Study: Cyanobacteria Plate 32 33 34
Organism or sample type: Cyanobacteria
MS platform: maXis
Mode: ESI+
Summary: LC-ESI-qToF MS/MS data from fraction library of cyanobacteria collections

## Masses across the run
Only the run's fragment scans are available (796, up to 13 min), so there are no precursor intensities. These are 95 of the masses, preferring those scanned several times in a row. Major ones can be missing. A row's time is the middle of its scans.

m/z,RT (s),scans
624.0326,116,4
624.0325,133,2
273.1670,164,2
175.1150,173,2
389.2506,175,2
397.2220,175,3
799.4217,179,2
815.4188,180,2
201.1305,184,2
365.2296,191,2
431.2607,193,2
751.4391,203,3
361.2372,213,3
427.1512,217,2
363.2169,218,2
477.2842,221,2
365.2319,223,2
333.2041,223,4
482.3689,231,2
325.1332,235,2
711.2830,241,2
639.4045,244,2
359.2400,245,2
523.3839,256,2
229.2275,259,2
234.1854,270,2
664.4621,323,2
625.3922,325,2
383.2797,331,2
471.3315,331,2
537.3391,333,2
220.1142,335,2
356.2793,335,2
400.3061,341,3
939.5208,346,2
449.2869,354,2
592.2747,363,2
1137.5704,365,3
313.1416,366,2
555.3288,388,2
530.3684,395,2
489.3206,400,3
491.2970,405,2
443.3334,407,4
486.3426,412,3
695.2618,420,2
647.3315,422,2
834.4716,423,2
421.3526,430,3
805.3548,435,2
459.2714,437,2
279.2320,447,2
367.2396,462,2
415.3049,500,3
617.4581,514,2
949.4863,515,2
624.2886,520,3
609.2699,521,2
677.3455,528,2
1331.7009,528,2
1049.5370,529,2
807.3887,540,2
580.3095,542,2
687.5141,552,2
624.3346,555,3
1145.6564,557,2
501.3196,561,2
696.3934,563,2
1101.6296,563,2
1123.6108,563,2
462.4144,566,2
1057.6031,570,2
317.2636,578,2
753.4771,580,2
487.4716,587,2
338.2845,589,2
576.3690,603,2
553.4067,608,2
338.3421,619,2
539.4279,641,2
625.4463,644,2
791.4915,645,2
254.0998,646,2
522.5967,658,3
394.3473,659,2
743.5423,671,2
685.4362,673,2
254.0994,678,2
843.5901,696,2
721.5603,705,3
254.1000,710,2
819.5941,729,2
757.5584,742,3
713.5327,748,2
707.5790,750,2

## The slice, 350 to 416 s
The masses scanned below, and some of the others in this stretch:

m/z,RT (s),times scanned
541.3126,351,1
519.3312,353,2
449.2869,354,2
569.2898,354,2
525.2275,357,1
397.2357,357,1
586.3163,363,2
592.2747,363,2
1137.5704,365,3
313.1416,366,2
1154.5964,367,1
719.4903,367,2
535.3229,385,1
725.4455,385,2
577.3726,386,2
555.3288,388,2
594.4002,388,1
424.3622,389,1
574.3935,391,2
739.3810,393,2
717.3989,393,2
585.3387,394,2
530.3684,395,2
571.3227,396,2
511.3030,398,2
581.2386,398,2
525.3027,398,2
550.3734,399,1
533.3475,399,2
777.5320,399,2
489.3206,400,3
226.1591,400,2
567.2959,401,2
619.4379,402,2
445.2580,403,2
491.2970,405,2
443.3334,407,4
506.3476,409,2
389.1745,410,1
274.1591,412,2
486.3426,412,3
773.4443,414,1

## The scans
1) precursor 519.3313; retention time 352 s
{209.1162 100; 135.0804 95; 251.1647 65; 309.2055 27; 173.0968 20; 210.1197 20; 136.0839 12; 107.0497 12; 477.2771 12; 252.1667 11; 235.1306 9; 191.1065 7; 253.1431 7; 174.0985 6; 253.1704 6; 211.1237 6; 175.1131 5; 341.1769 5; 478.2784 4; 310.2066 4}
Ion formula probably C30H47O7+. Estimated probability 0.61.
Peak formulas, by exact mass: 107.0497: C7H7O+; 135.0804: C9H11O+; 173.0968: C12H13O+; 191.1065: C12H15O2+; 209.1162: C12H17O3+; 251.1647: C15H23O3+; 253.1431: C14H21O4+; 309.2055: C18H29O4+

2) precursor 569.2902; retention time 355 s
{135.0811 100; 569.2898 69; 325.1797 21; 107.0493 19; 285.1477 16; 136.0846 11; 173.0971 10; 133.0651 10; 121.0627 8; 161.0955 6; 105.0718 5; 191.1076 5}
Tentatively CC(C)(c1ccc(O)cc1)c1ccc(OCC(O)COc2ccc(C(C)(C)c3ccc(OCC4CO4)cc3)cc2)cc1 or a related isomer (C36H40O6, [M+H]+). Estimated probability 0.51. Class: Benzene and substituted derivatives.
Peak formulas, by exact mass: 107.0493: C7H7O+; 133.0651: C9H9O+; 135.0811: C9H11O+; 161.0955: C11H13O+; 173.0971: C12H13O+; 191.1076: C12H15O2+; 285.1477: C18H21O3+; 325.1797: C21H25O3+; 569.2898: C36H41O6+ (precursor)

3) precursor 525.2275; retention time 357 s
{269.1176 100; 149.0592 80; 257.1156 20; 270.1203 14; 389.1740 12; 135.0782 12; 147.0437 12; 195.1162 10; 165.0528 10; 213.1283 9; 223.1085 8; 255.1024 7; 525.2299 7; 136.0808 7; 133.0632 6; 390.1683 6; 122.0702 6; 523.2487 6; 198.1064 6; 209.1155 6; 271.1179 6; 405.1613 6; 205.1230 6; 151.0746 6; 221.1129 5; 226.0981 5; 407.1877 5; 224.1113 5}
C33H33O6+; most likely C33H32O6 as [M+H]+. No structure assigned. Estimated probability 0.77. Class: Benzene and substituted derivatives.
Peak formulas, by exact mass: 147.0437: C9H7O2+; 149.0592: C9H9O2+; 151.0746: C9H11O2+; 195.1162: C15H15+; 205.1230: C13H17O2+; 213.1283: C15H17O+; 255.1024: C16H15O3+; 257.1156: C16H17O3+; 269.1176: C17H17O3+; 271.1179: C13H19O6+; 389.1740: C25H25O4+ (loss of C8H8O2); 405.1613: C32H21+; 407.1877: C25H27O5+ (loss of C8H6O); 525.2299: C33H33O6+ (precursor)

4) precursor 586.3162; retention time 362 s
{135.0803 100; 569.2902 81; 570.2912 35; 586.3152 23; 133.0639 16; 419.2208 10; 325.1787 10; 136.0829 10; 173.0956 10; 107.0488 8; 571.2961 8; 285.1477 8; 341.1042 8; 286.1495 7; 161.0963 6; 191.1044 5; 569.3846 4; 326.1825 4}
C36H44NO6+; most likely C36H40O6 as [M+NH4]+. No structure assigned. Estimated probability 0.96. Class: Benzene and substituted derivatives.
Structure candidates for C36H40O6 [M+NH4]+, most likely first: CC(C)(c1ccc(O)cc1)c1ccc(OCC(O)COc2ccc(C(C)(C)c3ccc(OCC4CO4)cc3)cc2)cc1 34%; CC1(C)c2ccc(cc2)OCC(O)COc2ccc(cc2)C(C)(C)c2ccc(cc2)OCC(O)COc2ccc1cc2 24%; none of these 42%
Peak formulas, by exact mass: 107.0488: C7H7O+; 133.0639: C9H9O+; 135.0803: C9H11O+; 161.0963: C11H13O+; 173.0956: C12H13O+; 285.1477: C18H21O3+; 325.1787: C21H25O3+; 419.2208: C27H31O4+ (loss of C9H13NO2); 569.2902: C36H41O6+ (loss of NH3); 586.3152: C36H44NO6+ (precursor)

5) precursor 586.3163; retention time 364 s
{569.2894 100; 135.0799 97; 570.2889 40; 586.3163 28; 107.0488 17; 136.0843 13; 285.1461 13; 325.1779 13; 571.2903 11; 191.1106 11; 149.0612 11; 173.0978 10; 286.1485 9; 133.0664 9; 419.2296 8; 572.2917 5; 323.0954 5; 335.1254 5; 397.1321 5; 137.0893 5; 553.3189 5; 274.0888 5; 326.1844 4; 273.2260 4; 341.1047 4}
C36H44NO6+; most likely C36H40O6 as [M+NH4]+. No structure assigned. Estimated probability 0.95. Class: Benzene and substituted derivatives.
Structure candidates for C36H40O6 [M+NH4]+, most likely first: CC(C)(c1ccc(O)cc1)c1ccc(OCC(O)COc2ccc(C(C)(C)c3ccc(OCC4CO4)cc3)cc2)cc1 34%; CC1(C)c2ccc(cc2)OCC(O)COc2ccc(cc2)C(C)(C)c2ccc(cc2)OCC(O)COc2ccc1cc2 24%; none of these 42%
Peak formulas, by exact mass: 107.0488: C7H7O+; 135.0799: C9H11O+; 325.1779: C21H25O3+; 335.1254: C21H19O4+; 569.2894: C36H41O6+ (loss of NH3); 586.3163: C36H44NO6+ (precursor)

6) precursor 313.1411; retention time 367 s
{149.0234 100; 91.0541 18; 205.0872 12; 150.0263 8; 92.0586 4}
Likely Benzyl butyl phthalate, CCCCOC(=O)c1ccccc1C(=O)OCc1ccccc1 or a close isomer (C19H20O4, [M+H]+). Estimated probability 0.88. Class: Benzene and substituted derivatives.
Peak formulas, by exact mass: 91.0541: C7H7+; 149.0234: C8H5O3+ (loss of C11H16O); 205.0872: C12H13O3+ (loss of C7H8O)

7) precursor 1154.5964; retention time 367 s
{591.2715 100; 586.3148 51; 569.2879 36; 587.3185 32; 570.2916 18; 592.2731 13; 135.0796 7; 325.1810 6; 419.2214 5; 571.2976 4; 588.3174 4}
Elutes with scan 4, and together they fit one molecule, C36H40O6, as [M+NH4]+ there and [2M+NH4]+ here. The ion is then C72H84NO12+.

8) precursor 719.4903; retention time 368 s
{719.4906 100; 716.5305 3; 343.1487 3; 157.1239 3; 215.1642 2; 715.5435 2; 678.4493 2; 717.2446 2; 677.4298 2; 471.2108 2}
Ion formula probably C36H72NaO12+. This ion alone may not settle the call.

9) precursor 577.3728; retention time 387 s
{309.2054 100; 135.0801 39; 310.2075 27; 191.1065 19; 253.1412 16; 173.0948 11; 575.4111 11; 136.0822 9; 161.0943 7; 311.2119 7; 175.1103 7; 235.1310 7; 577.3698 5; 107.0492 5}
The ion is C33H53O8+. This ion alone may not settle the call. Estimated probability 0.94.
Peak formulas, by exact mass: 107.0492: C7H7O+; 135.0801: C9H11O+; 191.1065: C12H15O2+; 309.2054: C18H29O4+; 577.3698: C33H53O8+ (precursor)

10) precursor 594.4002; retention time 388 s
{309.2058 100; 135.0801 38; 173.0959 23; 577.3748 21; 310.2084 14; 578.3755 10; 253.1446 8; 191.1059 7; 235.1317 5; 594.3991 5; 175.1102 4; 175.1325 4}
C33H56NO8+; most likely C33H52O8 as [M+NH4]+. No structure assigned. Estimated probability 0.96. Class: Benzene and substituted derivatives.
Structure candidates for C33H52O8 [M+NH4]+, most likely first: CCCCOCCOCC(O)COc1ccc(C(C)(C)c2ccc(OCC(O)COCCOCCCC)cc2)cc1 (in silico) 21%; none of these 79%
Peak formulas, by exact mass: 135.0801: C9H11O+; 173.0959: C12H13O+; 175.1325: C9H19O3+; 191.1059: C12H15O2+; 235.1317: C14H19O3+; 253.1446: C14H21O4+; 309.2058: C18H29O4+; 577.3748: C33H53O8+ (loss of NH3); 594.3991: C33H56NO8+ (precursor)

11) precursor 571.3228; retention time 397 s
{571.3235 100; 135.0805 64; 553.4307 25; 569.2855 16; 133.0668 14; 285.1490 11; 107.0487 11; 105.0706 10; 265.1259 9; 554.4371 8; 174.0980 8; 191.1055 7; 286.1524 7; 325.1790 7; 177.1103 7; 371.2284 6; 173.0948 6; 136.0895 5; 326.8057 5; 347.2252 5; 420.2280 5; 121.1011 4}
Fragments with one fitting formula: 121.1011 C9H13+, 105.0706 C8H9+.

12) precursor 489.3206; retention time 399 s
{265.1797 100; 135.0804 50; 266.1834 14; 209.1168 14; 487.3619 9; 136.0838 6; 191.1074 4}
C29H45O6+; most likely C29H44O6 as [M+H]+. No structure assigned. Estimated probability 0.99. Class: Benzene and substituted derivatives.
Peak formulas, by exact mass: 135.0804: C9H11O+; 191.1074: C12H15O2+; 209.1168: C12H17O3+; 265.1797: C16H25O3+

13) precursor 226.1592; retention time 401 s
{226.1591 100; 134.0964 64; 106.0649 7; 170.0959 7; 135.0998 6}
The ion is C16H20N+. Estimated probability 0.92. Class: Benzene and substituted derivatives.
Peak formulas, by exact mass: 106.0649: C7H8N+ (loss of C9H12); 134.0964: C9H12N+ (loss of C7H8); 170.0959: C12H12N+ (loss of C4H8); 226.1591: C16H20N+ (precursor)

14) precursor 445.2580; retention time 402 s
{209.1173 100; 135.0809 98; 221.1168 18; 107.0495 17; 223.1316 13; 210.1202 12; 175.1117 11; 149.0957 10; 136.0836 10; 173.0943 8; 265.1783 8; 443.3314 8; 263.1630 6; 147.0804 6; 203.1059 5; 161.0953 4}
Ion formula probably C26H37O6+. Estimated probability 0.71.
Peak formulas, by exact mass: 107.0495: C7H7O+; 135.0809: C9H11O+; 147.0804: C10H11O+; 149.0957: C10H13O+; 161.0953: C11H13O+; 175.1117: C12H15O+; 203.1059: C13H15O2+; 209.1173: C12H17O3+; 221.1168: C13H17O3+; 223.1316: C13H19O3+; 263.1630: C16H23O3+ (loss of C10H14O3); 265.1783: C16H25O3+ (loss of C10H12O3)

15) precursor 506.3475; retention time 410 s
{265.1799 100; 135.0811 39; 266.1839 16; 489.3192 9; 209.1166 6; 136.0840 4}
C29H48NO6+; most likely C29H44O6 as [M+NH4]+. No structure assigned. Estimated probability 1.00. Class: Benzene and substituted derivatives.
Peak formulas, by exact mass: 135.0811: C9H11O+; 209.1166: C12H17O3+; 265.1799: C16H25O3+; 489.3192: C29H45O6+ (loss of NH3)

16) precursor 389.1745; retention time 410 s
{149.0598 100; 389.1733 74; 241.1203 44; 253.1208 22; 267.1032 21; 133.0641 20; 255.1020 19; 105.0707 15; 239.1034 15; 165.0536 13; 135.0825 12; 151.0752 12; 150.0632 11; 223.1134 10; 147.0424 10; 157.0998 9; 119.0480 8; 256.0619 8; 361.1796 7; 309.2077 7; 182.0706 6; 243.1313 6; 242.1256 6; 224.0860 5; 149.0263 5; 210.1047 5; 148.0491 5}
Ion formula probably C25H25O4+. Estimated probability 0.67.
Peak formulas, by exact mass: 105.0707: C8H9+; 119.0480: C8H7O+; 133.0641: C9H9O+; 149.0598: C9H9O2+; 151.0752: C9H11O2+; 165.0536: C9H9O3+; 253.1208: C17H17O2+ (loss of C8H8O2); 255.1020: C16H15O3+ (loss of C9H10O); 267.1032: C17H15O3+ (loss of C8H10O); 361.1796: C24H25O3+ (loss of CO); 389.1733: C25H25O4+ (precursor)

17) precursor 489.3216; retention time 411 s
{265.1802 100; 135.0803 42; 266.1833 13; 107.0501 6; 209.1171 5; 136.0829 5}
The ion is C29H45O6+. Estimated probability 0.99. Class: Benzene and substituted derivatives.
Peak formulas, by exact mass: 107.0501: C7H7O+; 135.0803: C9H11O+; 209.1171: C12H17O3+; 265.1802: C16H25O3+

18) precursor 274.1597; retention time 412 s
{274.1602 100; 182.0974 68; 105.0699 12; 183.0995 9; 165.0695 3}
C20H20N+; most likely C20H19N as [M+H]+. No structure assigned. Estimated probability 0.99. Class: Benzene and substituted derivatives.
Peak formulas, by exact mass: 105.0699: C8H9+ (loss of C12H11N); 165.0695: C13H9+ (loss of C7H11N); 182.0974: C13H12N+ (loss of C7H8); 274.1602: C20H20N+ (precursor)

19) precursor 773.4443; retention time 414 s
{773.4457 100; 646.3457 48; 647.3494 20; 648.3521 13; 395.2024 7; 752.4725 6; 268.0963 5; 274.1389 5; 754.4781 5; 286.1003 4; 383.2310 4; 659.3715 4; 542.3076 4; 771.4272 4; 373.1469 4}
C42H62N4NaO8+; most likely C42H62N4O8 as [M+Na]+. No structure assigned. Estimated probability 0.94. Class: Peptidomimetics.
Structure candidates for C42H62N4O8 [M+Na]+, most likely first: C#CCCCC1OC(=O)C(C(C)CC)N(C)C(=O)C2CCCN2C(=O)C(Cc2ccccc2)OC(=O)C(C(C)CC)N(C)C(=O)C(C(C)C)NC(=O)C1C (in silico) 22%; none of these 78%
Peak formulas, by exact mass: 268.0963: C16H14NO3+; 286.1003: C9H17N3NaO6+; 659.3715: C39H51N2O7+; 773.4457: C42H62N4NaO8+ (precursor)

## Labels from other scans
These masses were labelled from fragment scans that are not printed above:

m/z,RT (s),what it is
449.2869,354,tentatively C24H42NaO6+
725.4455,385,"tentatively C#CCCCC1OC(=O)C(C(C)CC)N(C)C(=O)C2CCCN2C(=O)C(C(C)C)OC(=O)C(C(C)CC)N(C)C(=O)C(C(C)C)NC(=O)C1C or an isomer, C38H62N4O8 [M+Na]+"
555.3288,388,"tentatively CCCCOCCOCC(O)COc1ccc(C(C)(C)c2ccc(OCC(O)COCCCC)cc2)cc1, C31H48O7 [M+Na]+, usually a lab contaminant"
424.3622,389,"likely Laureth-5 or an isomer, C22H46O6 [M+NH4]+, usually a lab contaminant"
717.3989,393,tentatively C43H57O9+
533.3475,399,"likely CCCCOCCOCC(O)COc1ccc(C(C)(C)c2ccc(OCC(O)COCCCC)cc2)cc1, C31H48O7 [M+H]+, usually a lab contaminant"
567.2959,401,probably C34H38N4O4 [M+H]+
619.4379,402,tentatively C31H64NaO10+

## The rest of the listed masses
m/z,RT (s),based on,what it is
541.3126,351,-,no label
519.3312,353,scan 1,tentatively C30H47O7+
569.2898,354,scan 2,"tentatively CC(C)(c1ccc(O)cc1)c1ccc(OCC(O)COc2ccc(C(C)(C)c3ccc(OCC4CO4)cc3)cc2)cc1 or an isomer, C36H40O6 [M+H]+, usually a lab contaminant"
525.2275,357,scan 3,probably C33H32O6 [M+H]+
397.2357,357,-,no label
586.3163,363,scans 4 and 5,probably C36H40O6 [M+NH4]+
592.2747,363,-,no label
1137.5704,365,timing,probably [2M+H]+ of the molecule that gives 586.3163 (C36H40O6)
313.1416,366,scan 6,"likely Benzyl butyl phthalate or an isomer, C19H20O4 [M+H]+, usually a lab contaminant"
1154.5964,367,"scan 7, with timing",probably [2M+NH4]+ of the molecule that gives 586.3163 (C36H40O6)
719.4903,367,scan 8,tentatively C36H72NaO12+
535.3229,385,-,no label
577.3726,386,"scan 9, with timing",probably [M+H]+ of the molecule that gives 594.4002 (C33H52O8)
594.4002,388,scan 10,probably C33H52O8 [M+NH4]+
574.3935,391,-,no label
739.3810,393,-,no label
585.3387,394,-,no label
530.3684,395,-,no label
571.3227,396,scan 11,no label
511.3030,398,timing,probably [M+Na]+ of the molecule that gives 489.3206 (C29H44O6)
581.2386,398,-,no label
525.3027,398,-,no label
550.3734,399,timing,"probably [M+NH4]+ of the molecule that gives 533.3475 (C31H48O7), usually a lab contaminant"
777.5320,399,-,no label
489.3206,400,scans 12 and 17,probably C29H44O6 [M+H]+
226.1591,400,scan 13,C16H20N+
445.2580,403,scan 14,tentatively C26H37O6+
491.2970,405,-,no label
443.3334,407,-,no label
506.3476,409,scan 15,probably C29H44O6 [M+NH4]+
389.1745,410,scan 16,tentatively C25H25O4+
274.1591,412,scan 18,probably C20H19N [M+H]+
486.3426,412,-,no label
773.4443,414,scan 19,probably C42H62N4O8 [M+Na]+

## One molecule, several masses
- At 363 s, 3 masses probably come from one molecule, C36H40O6: 586.3163 [M+NH4]+, 1137.5704 [2M+H]+ and 1154.5964 [2M+NH4]+.
- At 388 s, 2 masses probably come from one molecule, C33H52O8: 594.4002 [M+NH4]+ and 577.3726 [M+H]+.
- At 399 s, 2 masses probably come from one molecule, likely CCCCOCCOCC(O)COc1ccc(C(C)(C)c2ccc(OCC(O)COCCCC)cc2)cc1 (C31H48O7), usually a lab contaminant: 533.3475 [M+H]+ and 550.3734 [M+NH4]+.
- At 400 s, 2 masses probably come from one molecule, C29H44O6: 489.3206 [M+H]+ and 511.3030 [M+Na]+.